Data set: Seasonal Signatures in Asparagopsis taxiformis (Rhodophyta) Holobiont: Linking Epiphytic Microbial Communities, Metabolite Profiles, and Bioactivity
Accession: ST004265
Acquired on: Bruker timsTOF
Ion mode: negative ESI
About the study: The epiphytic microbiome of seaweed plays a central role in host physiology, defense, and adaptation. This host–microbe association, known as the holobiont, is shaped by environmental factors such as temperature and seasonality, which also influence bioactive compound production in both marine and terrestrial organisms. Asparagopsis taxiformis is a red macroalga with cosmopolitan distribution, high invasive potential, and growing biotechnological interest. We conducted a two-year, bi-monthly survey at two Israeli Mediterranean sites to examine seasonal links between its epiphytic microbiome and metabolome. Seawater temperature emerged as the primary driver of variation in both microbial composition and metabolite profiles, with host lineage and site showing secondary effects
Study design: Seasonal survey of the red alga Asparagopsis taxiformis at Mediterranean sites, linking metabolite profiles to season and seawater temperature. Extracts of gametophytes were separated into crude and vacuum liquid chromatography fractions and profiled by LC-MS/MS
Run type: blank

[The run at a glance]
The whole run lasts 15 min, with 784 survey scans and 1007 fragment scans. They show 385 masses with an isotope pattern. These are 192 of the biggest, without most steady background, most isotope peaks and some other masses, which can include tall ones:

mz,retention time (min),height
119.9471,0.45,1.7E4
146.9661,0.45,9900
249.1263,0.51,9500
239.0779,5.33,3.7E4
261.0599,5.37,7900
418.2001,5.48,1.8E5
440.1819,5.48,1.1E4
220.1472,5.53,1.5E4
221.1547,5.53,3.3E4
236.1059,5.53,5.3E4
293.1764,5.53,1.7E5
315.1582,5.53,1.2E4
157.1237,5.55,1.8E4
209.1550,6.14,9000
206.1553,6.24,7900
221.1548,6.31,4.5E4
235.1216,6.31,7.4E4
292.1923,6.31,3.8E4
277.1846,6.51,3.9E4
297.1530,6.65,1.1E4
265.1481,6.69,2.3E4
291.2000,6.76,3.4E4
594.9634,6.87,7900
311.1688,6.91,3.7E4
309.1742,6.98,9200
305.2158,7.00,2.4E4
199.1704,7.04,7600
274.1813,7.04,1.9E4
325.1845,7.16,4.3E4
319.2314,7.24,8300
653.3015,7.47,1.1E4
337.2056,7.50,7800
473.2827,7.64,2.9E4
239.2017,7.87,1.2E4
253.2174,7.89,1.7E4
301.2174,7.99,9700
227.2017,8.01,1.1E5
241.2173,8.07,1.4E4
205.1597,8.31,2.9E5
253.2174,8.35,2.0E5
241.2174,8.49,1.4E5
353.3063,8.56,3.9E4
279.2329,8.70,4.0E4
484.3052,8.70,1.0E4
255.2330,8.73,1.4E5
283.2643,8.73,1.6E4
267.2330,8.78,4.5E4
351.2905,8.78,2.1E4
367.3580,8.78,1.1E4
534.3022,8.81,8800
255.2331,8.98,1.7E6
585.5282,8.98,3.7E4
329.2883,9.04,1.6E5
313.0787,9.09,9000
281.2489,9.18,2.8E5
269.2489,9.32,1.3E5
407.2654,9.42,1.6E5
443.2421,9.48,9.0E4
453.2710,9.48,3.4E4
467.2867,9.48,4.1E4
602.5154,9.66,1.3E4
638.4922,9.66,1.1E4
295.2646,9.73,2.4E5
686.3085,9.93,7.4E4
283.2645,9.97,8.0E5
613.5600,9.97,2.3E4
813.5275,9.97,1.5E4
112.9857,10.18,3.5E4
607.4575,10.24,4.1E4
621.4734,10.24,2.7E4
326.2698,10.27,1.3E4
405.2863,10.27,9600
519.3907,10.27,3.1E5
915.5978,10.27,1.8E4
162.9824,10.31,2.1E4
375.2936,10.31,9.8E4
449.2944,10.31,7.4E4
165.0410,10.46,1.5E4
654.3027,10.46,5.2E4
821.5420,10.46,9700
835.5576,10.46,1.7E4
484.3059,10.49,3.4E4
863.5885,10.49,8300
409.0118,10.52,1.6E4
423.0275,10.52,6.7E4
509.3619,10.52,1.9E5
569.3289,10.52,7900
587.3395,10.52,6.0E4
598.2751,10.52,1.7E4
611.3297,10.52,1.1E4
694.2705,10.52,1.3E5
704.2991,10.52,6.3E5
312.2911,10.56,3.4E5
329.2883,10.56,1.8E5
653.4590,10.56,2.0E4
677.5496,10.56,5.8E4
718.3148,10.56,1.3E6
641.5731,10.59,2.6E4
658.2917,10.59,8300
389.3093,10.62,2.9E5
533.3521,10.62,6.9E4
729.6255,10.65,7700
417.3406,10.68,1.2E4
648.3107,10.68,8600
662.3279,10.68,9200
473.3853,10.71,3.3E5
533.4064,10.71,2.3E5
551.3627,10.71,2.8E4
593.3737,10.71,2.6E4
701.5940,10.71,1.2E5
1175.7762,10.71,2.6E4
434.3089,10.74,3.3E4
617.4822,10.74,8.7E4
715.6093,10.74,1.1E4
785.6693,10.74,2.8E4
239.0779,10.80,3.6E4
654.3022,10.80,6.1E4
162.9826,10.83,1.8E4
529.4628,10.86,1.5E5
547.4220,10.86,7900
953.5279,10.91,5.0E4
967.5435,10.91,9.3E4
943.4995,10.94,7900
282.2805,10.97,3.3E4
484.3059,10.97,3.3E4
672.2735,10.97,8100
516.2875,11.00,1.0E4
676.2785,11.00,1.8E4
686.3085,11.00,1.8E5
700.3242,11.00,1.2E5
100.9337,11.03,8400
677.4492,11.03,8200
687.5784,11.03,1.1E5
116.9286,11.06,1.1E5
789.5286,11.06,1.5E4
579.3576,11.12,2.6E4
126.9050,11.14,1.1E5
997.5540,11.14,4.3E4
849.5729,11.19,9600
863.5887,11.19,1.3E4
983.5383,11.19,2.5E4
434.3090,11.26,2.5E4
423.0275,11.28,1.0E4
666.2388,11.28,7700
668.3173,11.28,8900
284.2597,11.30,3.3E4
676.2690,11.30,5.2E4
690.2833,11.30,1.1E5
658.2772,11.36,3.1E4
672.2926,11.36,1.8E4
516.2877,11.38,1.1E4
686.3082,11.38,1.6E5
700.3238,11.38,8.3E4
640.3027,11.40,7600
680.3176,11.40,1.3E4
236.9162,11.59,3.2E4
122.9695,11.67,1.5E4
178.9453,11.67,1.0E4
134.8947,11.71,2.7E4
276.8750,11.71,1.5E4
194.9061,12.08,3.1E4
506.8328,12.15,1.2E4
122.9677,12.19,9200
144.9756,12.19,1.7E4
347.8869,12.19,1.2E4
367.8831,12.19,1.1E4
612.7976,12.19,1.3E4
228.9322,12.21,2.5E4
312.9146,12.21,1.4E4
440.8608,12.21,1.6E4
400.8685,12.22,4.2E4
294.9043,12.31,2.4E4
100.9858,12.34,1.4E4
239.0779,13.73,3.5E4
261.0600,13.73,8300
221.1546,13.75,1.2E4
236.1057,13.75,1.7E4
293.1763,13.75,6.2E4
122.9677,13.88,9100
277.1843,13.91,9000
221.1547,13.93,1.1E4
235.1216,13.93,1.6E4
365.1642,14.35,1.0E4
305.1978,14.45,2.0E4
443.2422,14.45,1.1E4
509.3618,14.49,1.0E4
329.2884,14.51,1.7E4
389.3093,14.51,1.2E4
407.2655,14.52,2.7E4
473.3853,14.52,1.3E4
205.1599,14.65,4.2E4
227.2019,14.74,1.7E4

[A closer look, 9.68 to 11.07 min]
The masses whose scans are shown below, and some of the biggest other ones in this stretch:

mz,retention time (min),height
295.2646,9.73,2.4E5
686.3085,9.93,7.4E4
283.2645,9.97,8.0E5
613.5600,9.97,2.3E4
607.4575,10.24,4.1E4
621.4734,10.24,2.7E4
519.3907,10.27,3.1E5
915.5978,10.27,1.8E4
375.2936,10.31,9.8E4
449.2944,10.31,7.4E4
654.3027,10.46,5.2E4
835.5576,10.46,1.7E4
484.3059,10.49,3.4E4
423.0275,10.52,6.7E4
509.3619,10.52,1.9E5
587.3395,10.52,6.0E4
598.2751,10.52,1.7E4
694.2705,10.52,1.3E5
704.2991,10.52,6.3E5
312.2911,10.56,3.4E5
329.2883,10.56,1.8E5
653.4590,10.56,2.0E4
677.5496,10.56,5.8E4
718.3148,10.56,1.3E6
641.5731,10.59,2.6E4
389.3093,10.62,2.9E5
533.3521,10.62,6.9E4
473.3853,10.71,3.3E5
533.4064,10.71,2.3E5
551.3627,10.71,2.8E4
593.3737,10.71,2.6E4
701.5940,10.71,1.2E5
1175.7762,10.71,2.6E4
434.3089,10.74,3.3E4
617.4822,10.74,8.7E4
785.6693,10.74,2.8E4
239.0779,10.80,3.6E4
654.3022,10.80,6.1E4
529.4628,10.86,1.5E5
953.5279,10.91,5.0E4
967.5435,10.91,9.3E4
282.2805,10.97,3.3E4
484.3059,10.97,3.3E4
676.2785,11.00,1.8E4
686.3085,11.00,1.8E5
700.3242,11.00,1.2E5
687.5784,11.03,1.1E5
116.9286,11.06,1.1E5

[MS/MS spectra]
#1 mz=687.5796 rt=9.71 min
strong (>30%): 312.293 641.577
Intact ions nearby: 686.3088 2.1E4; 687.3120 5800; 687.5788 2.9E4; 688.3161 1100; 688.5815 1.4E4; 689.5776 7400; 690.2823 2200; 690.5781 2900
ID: Tentative composition C40H79O8-. This scan alone may not settle the call.

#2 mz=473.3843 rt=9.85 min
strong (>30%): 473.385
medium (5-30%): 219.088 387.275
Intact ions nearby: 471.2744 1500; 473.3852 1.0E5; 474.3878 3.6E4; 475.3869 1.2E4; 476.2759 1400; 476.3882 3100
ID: Tentative composition C27H53O6-. Another ion of the same compound would help confirm this. (p = 0.58).
Fragment ions:
m/z 219.088 C9H15O6-
m/z 387.275 C21H39O6- (loss of C6H14)
m/z 473.385 C27H53O6- (precursor)

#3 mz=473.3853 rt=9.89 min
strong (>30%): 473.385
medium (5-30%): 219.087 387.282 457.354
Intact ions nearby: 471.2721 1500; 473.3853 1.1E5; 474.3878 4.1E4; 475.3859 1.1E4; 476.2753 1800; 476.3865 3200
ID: Tentative composition C27H53O6-. Another ion of the same compound would help confirm this. (p = 0.73).
Fragment ions:
m/z 219.087 C9H15O6-
m/z 457.354 C26H49O6- (loss of CH4)
m/z 473.385 C27H53O6- (precursor)

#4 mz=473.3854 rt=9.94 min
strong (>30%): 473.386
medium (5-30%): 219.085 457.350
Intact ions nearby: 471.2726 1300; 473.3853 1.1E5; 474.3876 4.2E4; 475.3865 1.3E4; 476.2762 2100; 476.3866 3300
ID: Tentative composition C27H53O6-. Another ion of the same compound would help confirm this.

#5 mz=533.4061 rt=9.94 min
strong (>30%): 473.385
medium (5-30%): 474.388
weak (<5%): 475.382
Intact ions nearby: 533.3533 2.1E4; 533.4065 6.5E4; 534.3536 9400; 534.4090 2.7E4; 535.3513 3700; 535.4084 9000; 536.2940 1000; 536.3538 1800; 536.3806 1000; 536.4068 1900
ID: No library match. Tentative formulas, best first: C29H57O8- 0.41. Neutral losses: C2H4O2 to 473.385.

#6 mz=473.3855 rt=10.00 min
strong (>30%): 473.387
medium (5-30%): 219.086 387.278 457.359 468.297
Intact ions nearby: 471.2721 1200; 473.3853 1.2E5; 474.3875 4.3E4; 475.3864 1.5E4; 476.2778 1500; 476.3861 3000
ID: Tentative composition C27H53O6-. Another ion of the same compound would help confirm this.

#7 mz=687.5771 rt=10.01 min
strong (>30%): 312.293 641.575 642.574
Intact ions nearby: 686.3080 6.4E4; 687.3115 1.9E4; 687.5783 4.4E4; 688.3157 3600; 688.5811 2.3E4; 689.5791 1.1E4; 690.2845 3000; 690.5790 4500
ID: Likely inorganic or metal-containing ion. (p = 0.80)

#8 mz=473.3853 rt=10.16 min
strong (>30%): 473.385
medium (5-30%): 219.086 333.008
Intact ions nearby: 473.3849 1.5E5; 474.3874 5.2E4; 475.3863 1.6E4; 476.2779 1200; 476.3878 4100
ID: Tentative composition C27H53O6-. Another ion of the same compound would help confirm this.

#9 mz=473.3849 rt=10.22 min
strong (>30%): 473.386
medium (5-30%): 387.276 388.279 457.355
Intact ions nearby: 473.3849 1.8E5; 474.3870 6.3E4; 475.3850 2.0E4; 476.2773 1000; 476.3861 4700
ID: Tentative composition C27H53O6-. Another ion of the same compound would help confirm this. (p = 0.72).
Fragment ions:
m/z 387.276 C21H39O6- (loss of C6H14)
m/z 457.355 C26H49O6- (loss of CH4)
m/z 473.386 C27H53O6- (precursor)

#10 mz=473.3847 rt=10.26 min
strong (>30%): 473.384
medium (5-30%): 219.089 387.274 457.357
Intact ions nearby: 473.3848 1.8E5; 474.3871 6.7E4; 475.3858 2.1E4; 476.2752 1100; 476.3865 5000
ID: Tentative composition C27H53O6-. This scan alone may not settle the call.

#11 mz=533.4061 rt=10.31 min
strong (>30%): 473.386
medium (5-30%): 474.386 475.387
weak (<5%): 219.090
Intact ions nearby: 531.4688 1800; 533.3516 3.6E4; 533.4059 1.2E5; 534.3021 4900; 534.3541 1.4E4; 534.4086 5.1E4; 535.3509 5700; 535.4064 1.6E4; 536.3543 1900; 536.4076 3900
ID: Tentative composition C29H57O8-. Another ion of the same compound would help confirm this. (p = 0.57).
Fragment ions:
m/z 473.386 C27H53O6- (loss of C2H4O2)

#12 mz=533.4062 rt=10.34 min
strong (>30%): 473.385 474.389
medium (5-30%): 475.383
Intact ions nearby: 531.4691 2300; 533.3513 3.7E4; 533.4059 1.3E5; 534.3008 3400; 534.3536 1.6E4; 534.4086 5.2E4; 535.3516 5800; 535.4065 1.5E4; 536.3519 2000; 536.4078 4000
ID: Tentative composition C29H57O8-. Another ion of the same compound would help confirm this. (p = 0.62).
Fragment ions:
m/z 473.385 C27H53O6- (loss of C2H4O2)

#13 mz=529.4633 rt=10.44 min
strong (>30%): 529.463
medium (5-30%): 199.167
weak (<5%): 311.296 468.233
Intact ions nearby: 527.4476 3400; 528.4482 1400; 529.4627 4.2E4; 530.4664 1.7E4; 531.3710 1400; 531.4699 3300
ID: Tentative composition C35H61O3-.

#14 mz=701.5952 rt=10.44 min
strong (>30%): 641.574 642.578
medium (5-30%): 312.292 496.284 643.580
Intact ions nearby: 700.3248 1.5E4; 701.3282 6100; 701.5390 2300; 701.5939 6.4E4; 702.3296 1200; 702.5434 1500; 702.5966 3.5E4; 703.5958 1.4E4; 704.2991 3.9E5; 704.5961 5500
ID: Tentative composition C41H81O8-. Another ion of the same compound would help confirm this. (p = 0.65).
Fragment ions:
m/z 641.574 C39H77O6- (loss of C2H4O2)

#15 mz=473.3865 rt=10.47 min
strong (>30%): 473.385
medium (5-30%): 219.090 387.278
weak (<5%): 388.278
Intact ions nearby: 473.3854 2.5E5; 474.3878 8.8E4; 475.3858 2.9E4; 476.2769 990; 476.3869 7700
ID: Comes out with scan 11, whose fragments include this mass, so it may be a piece broken off in the ion source. Going by this scan only: Tentative composition C27H53O6-. This scan alone may not settle the call.

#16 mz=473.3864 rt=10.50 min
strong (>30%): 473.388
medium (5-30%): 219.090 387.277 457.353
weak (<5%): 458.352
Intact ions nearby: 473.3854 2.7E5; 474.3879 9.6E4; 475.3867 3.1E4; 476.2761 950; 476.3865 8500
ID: Appears at about the same time as scan 11, whose fragments include this mass, so it may be a piece formed before the scan. Without that clue: Tentative composition C27H53O6-. This scan alone may not settle the call. (p = 0.82).
Fragment ions:
m/z 387.277 C21H39O6- (loss of C6H14)
m/z 457.353 C26H49O6- (loss of CH4)
m/z 473.388 C27H53O6- (precursor)

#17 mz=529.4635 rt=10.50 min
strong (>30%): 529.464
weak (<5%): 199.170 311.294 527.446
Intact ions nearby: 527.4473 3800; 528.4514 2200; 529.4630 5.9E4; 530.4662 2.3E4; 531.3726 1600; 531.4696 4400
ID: Ion C35H61O3-, likely [M-H]- of C35H62O3; structure open.

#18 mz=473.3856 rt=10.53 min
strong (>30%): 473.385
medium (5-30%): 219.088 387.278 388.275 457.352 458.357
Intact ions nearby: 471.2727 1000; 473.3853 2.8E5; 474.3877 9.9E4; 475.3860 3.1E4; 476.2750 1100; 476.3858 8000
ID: This mass peaks at the same time as that of scan 11, which has this ion among its fragments, so it may be a piece broken off in the ion source. Going by this scan only: Tentative composition C27H53O6-. This scan alone may not settle the call.

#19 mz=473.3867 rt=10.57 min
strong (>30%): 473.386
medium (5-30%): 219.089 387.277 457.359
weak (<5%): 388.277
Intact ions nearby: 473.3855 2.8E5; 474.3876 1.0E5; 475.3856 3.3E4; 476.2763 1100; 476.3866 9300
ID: This mass peaks at the same time as that of scan 11, which has this ion among its fragments, so it may be a piece formed before the scan. Without that clue: Tentative composition C27H53O6-. This scan alone may not settle the call.

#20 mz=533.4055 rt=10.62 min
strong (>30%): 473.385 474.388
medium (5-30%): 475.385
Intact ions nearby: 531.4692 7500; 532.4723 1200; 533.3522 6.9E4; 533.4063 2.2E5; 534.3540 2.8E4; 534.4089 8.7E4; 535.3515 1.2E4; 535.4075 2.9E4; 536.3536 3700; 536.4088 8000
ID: Tentative composition C29H57O8-. Another ion of the same compound would help confirm this. (p = 0.72).
Fragment ions:
m/z 473.385 C27H53O6- (loss of C2H4O2)

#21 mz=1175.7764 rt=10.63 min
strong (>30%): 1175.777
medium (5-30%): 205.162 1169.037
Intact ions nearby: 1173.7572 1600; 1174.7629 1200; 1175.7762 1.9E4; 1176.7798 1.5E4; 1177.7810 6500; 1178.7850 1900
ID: Tentative composition C66H112O15P-. This scan alone may not settle the call.

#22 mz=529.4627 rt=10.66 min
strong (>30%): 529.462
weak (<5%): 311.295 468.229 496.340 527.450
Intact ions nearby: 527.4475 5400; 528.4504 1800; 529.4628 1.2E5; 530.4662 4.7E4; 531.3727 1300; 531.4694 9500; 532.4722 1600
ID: The ion is C35H61O3-.

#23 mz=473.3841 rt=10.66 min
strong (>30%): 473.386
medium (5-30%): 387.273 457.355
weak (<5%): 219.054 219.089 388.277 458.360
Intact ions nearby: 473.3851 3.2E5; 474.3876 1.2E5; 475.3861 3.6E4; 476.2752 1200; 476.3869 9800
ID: This mass peaks at the same time as that of scan 11, whose fragments include this mass, so it may be a piece formed before the scan. Going by this scan only: The ion is C27H53O6-. This scan alone may not settle the call.

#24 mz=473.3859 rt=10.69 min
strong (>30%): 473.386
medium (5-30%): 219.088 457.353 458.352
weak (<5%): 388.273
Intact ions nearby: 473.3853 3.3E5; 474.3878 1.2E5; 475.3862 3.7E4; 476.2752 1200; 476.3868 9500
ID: This mass peaks at the same time as that of scan 11, whose fragments include this mass, so it may be a piece formed before the scan. From this scan alone: The ion is C27H53O6-. This scan alone may not settle the call. (p = 0.92).
Fragment ions:
m/z 219.088 C9H15O6-
m/z 457.353 C26H49O6- (loss of CH4)
m/z 473.386 C27H53O6- (precursor)

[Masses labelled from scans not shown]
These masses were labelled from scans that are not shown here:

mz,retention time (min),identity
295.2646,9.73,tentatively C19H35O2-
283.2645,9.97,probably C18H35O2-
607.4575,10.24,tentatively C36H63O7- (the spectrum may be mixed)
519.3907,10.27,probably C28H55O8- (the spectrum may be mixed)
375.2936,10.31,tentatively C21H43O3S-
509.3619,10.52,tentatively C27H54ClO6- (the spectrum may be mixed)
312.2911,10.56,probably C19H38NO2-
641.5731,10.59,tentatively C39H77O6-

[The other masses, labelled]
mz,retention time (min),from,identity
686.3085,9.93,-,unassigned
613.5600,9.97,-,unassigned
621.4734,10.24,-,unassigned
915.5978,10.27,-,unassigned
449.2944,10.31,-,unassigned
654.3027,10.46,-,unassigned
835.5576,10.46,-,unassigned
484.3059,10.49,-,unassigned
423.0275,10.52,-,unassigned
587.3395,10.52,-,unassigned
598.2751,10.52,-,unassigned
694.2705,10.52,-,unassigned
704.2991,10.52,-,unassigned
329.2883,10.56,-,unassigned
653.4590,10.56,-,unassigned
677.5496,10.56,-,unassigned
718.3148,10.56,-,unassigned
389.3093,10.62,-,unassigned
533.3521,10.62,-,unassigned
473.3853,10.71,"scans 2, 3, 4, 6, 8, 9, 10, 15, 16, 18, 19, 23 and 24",tentatively C27H53O6-
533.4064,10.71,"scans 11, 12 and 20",tentatively C29H57O8-
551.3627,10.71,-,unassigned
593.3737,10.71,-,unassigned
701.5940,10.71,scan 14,tentatively C41H81O8-
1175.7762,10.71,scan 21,tentatively C66H112O15P-
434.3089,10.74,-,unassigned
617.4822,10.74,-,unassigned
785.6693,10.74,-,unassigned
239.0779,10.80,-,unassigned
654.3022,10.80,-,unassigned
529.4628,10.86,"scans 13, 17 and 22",probably C35H62O3 [M-H]-
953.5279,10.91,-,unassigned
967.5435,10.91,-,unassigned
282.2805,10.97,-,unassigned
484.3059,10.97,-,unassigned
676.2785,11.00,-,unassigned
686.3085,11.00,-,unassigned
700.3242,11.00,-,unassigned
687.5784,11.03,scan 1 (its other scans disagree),tentatively C40H79O8-
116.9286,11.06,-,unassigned